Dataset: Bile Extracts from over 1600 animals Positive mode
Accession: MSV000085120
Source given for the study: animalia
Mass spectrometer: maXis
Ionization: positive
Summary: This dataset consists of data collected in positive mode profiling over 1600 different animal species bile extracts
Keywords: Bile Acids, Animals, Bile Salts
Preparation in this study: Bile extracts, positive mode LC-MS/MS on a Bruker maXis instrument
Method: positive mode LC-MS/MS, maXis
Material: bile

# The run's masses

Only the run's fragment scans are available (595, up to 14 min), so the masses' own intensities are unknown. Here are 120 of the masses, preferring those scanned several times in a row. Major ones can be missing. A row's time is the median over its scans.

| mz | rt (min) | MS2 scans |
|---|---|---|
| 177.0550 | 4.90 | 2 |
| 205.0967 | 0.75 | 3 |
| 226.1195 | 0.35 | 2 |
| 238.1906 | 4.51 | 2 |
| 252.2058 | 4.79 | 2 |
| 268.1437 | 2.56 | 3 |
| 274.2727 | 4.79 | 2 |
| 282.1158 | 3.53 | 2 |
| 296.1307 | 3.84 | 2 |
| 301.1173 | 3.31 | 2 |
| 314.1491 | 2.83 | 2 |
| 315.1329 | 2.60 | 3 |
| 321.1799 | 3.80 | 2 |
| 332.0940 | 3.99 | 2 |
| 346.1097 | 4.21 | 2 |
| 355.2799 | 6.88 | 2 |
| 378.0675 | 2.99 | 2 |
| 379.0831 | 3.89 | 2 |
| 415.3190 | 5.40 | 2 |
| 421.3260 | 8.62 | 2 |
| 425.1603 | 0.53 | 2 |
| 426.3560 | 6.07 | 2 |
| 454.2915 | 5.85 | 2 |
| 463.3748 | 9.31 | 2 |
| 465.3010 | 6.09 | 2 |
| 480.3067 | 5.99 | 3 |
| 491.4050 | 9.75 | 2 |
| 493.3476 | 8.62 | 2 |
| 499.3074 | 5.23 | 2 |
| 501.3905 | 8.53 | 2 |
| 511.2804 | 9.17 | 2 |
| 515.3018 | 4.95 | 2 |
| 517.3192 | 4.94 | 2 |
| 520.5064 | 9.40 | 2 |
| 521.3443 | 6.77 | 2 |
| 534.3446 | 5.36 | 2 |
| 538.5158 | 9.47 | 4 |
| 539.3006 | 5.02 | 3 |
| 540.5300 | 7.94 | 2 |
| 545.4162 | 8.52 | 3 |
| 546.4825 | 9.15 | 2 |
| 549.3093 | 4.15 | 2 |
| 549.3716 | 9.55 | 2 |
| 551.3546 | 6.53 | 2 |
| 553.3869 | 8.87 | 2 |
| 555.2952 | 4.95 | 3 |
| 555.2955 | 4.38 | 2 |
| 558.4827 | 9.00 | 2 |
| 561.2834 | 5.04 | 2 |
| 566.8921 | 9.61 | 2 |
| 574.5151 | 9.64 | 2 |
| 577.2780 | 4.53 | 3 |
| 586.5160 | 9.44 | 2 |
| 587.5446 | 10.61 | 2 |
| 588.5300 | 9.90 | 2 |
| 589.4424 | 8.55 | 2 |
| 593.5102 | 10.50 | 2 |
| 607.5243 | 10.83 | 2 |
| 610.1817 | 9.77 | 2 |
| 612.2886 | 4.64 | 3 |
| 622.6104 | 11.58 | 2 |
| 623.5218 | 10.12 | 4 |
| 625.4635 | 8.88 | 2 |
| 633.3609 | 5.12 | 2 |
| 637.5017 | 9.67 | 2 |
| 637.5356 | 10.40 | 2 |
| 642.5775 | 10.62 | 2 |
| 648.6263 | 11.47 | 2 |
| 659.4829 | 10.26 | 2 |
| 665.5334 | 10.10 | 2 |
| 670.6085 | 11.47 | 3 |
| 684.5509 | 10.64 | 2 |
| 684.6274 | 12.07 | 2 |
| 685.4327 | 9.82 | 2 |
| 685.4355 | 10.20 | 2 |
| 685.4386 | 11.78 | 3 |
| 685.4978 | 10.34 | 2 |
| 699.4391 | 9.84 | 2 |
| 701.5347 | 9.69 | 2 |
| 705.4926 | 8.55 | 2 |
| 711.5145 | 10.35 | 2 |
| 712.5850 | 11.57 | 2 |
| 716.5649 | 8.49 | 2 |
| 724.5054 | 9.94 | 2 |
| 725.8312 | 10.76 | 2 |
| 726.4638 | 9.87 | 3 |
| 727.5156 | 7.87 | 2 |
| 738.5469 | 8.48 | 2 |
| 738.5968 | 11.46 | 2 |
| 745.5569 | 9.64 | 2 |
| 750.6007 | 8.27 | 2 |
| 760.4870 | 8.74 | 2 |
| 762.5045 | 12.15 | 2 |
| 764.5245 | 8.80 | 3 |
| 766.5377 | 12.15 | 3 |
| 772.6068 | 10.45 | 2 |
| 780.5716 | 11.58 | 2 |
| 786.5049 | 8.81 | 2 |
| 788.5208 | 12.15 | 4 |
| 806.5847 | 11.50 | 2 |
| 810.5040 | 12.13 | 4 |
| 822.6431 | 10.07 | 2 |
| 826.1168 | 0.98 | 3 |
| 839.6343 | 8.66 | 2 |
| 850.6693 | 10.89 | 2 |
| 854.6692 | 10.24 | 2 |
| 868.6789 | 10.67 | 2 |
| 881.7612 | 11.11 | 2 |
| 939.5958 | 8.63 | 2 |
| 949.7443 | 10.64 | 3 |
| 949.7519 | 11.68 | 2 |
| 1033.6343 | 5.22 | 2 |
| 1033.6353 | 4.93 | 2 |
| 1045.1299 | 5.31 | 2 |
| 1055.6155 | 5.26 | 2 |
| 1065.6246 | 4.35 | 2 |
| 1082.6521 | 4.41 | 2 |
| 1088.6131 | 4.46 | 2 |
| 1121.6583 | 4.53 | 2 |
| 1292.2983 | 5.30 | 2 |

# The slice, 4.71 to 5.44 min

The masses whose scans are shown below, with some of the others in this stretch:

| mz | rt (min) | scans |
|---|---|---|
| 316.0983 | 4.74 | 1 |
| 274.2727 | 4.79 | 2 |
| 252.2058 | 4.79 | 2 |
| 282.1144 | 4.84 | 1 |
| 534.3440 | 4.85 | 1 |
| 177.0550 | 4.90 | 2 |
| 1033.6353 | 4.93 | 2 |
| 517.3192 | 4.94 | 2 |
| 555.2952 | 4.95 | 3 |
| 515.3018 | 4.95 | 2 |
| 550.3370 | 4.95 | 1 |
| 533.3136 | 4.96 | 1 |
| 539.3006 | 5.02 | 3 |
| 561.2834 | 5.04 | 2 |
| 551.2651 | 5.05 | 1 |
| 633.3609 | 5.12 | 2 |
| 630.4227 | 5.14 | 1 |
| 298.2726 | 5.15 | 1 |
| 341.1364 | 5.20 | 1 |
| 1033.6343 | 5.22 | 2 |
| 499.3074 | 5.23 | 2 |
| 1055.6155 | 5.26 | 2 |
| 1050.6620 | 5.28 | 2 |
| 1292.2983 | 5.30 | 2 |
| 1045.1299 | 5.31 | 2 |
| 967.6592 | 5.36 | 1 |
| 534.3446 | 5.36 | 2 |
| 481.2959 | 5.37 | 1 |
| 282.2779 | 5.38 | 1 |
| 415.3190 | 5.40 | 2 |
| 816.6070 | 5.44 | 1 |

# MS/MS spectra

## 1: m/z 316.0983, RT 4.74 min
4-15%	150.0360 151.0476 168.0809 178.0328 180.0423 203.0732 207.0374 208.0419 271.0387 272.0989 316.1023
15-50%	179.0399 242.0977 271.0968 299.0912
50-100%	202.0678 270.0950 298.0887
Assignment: Mass differences fit H2O to 298.0887, CH2O2 to 270.0950, C2H2O3 to 242.0977. Best ion formula, uncertain: C17H18NO3S+. Confidence 0.66.
Structure candidates for C17H17NO3S [M+H]+, most likely first:
  Protizinic acid, COc1ccc2c(c1)Sc1ccc(C(C)C(=O)O)cc1N2C: 0.35
  not listed: 0.65

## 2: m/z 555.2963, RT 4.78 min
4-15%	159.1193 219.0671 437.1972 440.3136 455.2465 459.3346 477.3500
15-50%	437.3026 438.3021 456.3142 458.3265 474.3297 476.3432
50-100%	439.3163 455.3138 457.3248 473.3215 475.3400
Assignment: Mass differences fit SO3 to 475.3400. Ion C27H48NaO8S+, likely [M+Na]+ of C27H48O8S; structure open. Confidence 0.71.

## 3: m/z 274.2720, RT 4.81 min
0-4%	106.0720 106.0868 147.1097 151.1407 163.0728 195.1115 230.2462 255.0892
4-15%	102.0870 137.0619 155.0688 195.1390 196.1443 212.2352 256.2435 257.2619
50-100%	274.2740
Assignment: The ion is C16H36NO2+. This scan alone may not settle the call.

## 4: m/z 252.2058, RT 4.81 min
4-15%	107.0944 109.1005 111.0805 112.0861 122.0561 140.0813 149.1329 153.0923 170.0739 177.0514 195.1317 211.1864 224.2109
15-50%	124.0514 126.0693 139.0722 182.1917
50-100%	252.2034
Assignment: Mass differences fit CO to 224.2109. Fragments with one fitting formula: 149.1329 C11H17+. No formula scored well. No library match.

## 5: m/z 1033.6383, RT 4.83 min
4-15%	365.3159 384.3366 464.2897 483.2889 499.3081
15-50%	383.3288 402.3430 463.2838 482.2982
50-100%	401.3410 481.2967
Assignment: Best ion formula, uncertain: C54H97O14S2+. Confidence 0.83.

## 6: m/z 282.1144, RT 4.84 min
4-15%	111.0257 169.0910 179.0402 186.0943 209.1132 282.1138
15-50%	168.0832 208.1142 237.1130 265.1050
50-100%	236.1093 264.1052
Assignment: Mass differences fit H2O to 264.1052, CH2O2 to 236.1093, C2H2O3 to 208.1142. Best ion formula, uncertain: C14H20NO3S+. Confidence 0.52.

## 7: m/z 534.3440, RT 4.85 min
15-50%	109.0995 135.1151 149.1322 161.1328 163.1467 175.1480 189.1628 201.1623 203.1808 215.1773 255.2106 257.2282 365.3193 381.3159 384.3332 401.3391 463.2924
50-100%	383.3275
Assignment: Assigned product ions: 255.2106 C19H27+, 161.1328 C12H17+. Best ion formula, uncertain: C27H52NO7S+.

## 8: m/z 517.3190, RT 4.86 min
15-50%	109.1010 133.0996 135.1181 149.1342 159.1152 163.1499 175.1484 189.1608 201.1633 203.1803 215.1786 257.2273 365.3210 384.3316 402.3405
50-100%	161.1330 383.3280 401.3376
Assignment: Assigned ions: 215.1786 C16H23+, 175.1484 C13H19+, 161.1330 C12H17+, 135.1181 C10H15+. Ion C27H49O7S+, likely [M+H]+ of C27H48O7S; structure open. Confidence 0.95.

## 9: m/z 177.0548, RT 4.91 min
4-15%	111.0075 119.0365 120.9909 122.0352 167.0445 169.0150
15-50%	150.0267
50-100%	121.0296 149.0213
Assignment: The ion is C10H9O3+. This scan alone may not settle the call. Some main peaks are unassigned, so the spectrum may be mixed.

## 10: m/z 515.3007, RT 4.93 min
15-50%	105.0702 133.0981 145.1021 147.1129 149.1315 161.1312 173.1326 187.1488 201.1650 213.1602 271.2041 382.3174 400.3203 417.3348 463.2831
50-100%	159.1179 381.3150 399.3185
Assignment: The ion is C27H47O7S+.

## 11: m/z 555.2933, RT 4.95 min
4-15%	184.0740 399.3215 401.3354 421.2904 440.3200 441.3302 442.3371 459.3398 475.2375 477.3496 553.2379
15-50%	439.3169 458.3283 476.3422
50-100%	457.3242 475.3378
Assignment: Mass differences fit SO3 to 475.3378. The ion is C27H48NaO8S+. This scan alone may not settle the call. Some main peaks are unassigned, so the spectrum may be mixed.

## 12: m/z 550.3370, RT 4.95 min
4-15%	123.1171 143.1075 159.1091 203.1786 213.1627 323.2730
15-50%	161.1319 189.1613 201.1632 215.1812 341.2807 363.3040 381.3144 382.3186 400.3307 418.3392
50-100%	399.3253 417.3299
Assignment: Comes out with scan 2, and together they fit one molecule, C27H48O8S, as [M+Na]+ there and [M+NH4]+ here. That would make the ion C27H52NO8S+.

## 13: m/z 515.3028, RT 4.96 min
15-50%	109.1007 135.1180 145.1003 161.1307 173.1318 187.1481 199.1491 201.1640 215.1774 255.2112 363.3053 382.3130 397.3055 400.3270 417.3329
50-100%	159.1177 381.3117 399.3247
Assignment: The ion is C27H47O7S+. Confidence 1.00. Class: Steroids and steroid derivatives.

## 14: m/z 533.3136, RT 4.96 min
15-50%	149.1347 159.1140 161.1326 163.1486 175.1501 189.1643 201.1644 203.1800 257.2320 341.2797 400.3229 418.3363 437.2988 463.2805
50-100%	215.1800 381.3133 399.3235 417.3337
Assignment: Comes out with scan 2, and together they fit one molecule, C27H48O8S, as [M+Na]+ there and [M+H]+ here. That would make the ion C27H49O8S+.

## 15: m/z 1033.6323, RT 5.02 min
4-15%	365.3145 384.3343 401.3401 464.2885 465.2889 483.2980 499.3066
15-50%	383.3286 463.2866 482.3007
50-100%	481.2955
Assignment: Appears at about the same time as scan 8, and the two masses fit one molecule, C27H48O7S, as [M+H]+ there and [2M+H]+ here. So this ion is probably C54H97O14S2+.

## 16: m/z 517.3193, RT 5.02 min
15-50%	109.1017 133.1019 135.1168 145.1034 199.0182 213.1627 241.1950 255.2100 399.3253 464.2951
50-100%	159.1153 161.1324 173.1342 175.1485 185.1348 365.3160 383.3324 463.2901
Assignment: Mass differences fit 3 H2O to 463.2901. Ion C27H49O7S+, likely [M+H]+ of C27H48O7S; structure open. Confidence 0.83.
Structure candidates for C27H48O7S [M+H]+, most likely first:
  CC(CCCC(C)C1CCC2C3C(O)CC4CC(O)CCC4(C)C3CC(O)C12C)COS(=O)(=O)O (in silico): 0.13
  not listed: 0.87

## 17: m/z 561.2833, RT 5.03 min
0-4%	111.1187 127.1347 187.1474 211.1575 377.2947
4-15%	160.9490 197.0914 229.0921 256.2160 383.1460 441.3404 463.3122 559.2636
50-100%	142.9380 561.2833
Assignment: Best ion formula, uncertain: C29H46NaO7S+. Another ion of the same compound would help confirm this.

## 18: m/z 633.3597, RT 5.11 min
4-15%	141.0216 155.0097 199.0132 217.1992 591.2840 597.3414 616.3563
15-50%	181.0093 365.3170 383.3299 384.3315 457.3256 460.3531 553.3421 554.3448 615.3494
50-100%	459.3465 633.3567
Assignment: Mass differences fit H2O to 615.3494, 2 H2O to 597.3414. Best ion formula, uncertain: C33H54NaO10+. Confidence 0.54.

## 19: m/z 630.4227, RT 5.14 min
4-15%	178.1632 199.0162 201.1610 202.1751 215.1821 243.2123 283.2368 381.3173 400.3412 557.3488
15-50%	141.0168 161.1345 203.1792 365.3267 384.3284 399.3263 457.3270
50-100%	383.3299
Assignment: Best ion formula, uncertain: C33H60NO10+. Another ion of the same compound would help confirm this. Some main peaks are unassigned, so the spectrum may be mixed.

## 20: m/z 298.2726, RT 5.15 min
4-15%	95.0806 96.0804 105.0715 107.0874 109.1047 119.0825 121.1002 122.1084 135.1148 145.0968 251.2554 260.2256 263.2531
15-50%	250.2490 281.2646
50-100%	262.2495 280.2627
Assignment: Mass differences fit H2O to 280.2627. The ion is C18H36NO2+. This scan alone may not settle the call.

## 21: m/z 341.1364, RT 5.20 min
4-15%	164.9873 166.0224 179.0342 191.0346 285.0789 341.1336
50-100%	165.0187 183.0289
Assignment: [M+H]+ of C20H20O5; probably 6-Prenylnaringenin, CC(C)=CCc1c(O)cc2c(c1O)C(=O)CC(c1ccc(O)cc1)O2 or a near isomer. Confidence 0.87.

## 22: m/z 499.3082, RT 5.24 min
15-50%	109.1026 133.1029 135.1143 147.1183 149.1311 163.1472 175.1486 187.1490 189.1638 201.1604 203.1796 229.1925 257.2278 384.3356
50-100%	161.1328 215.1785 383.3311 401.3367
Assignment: Peaks explained: 383.3311 C24H47OS+, 215.1785 C16H23+, 161.1328 C12H17+. The ion is C27H47O6S+. Confidence 0.95.

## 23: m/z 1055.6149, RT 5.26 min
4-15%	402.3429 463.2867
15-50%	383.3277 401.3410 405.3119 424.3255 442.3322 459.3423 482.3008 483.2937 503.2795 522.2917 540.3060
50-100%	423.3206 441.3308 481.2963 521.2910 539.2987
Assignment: Best ion formula, uncertain: C54H96NaO14S2+. Confidence 0.69.

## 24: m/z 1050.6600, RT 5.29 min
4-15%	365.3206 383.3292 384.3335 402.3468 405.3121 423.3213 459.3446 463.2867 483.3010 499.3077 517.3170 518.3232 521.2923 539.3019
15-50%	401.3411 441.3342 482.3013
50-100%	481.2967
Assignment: Ion C54H100NO14S2+, likely [2M+NH4]+ of C27H48O7S; structure open. Another ion of the same compound would help confirm this. Confidence 0.91.

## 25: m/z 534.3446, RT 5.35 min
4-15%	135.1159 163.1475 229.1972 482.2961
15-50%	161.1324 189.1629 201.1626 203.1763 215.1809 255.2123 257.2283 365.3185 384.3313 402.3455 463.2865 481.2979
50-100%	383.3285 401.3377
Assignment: The ion is C27H52NO7S+. Confidence 0.98. Class: Steroids and steroid derivatives. This scan alone may not settle the call.

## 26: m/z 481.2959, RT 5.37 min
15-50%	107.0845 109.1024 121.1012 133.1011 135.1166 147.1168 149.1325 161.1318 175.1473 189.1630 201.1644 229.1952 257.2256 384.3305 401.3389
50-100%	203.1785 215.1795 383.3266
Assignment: Mass differences fit SO3 to 401.3389. Fragment formulas: 215.1795 C16H23+, 203.1785 C15H23+. Best ion formula, uncertain: C27H45O5S+. Confidence 0.67. Class: Steroids and steroid derivatives.

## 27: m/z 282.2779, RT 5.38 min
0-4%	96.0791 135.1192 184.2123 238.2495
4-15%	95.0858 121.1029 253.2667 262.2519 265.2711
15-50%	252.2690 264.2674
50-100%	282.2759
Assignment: Mass differences fit H2O to 264.2674, CH2O to 252.2690. Ranked ion formulas (unconfirmed): C18H36NO+ 0.90. Under C18H36NO+: peaks explained: 264.2674 C18H34N+, 252.2690 C17H34N+, 95.0858 C7H11+. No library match.

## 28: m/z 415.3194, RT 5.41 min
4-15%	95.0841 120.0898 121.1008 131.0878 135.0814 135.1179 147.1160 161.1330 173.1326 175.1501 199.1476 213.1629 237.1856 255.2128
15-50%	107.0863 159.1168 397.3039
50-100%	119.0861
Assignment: The ion is C27H43O3+. Confidence 0.99.

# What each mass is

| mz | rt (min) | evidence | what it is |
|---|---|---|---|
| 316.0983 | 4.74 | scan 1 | tentatively C17H18NO3S+ |
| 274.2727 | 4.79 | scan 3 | probably C16H36NO2+ |
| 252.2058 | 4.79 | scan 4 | unassigned |
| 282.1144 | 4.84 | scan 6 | tentatively C14H20NO3S+ |
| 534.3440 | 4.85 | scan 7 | tentatively C27H52NO7S+ |
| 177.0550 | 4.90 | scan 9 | probably C10H9O3+ (the spectrum may be mixed) |
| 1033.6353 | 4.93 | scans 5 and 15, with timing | probably [2M+H]+ of the molecule that gives 517.3192 (C27H48O7S) |
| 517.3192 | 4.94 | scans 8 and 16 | probably C27H48O7S [M+H]+ |
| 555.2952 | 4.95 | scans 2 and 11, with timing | probably [M+Na]+ of the molecule that gives 533.3136 (C27H48O8S) |
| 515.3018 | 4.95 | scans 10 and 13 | probably C27H47O7S+ |
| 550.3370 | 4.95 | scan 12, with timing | probably [M+NH4]+ of the molecule that gives 533.3136 (C27H48O8S) |
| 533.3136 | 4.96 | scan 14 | probably C27H48O8S [M+H]+ (the spectrum may be mixed) |
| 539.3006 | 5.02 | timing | probably [M+Na]+ of the molecule that gives 517.3192 (C27H48O7S) |
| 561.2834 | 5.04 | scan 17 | tentatively C29H46NaO7S+ |
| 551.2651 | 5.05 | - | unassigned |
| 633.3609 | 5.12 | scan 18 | tentatively C33H54NaO10+ |
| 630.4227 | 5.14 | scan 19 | tentatively C33H60NO10+ (the spectrum may be mixed) |
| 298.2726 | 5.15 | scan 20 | probably C18H36NO2+ |
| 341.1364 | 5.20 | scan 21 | likely 6-Prenylnaringenin or an isomer, C20H20O5 [M+H]+ |
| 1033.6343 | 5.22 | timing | probably [2M+H]+ of the molecule that gives 1050.6620 (C27H48O7S) |
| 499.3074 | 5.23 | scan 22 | C27H47O6S+ |
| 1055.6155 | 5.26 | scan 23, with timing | probably [2M+Na]+ of the molecule that gives 1050.6620 (C27H48O7S) |
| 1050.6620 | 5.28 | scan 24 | probably C27H48O7S [2M+NH4]+ |
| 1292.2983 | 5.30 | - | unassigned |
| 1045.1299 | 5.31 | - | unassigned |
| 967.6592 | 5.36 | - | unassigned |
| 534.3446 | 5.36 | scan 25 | probably C27H52NO7S+ |
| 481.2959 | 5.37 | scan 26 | tentatively C27H45O5S+ |
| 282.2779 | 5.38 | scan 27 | unassigned |
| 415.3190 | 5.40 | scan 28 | C27H43O3+ |
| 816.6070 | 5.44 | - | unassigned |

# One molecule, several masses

- At 4.94 min, 3 masses probably come from one molecule, C27H48O7S: 517.3192 [M+H]+, 539.3006 [M+Na]+ and 1033.6353 [2M+H]+.
- At 4.96 min, 3 masses probably come from one molecule, C27H48O8S: 533.3136 [M+H]+, 555.2952 [M+Na]+ and 550.3370 [M+NH4]+.
- At 5.28 min, 3 masses probably come from one molecule, C27H48O7S: 1050.6620 [2M+NH4]+, 1033.6343 [2M+H]+ and 1055.6155 [2M+Na]+.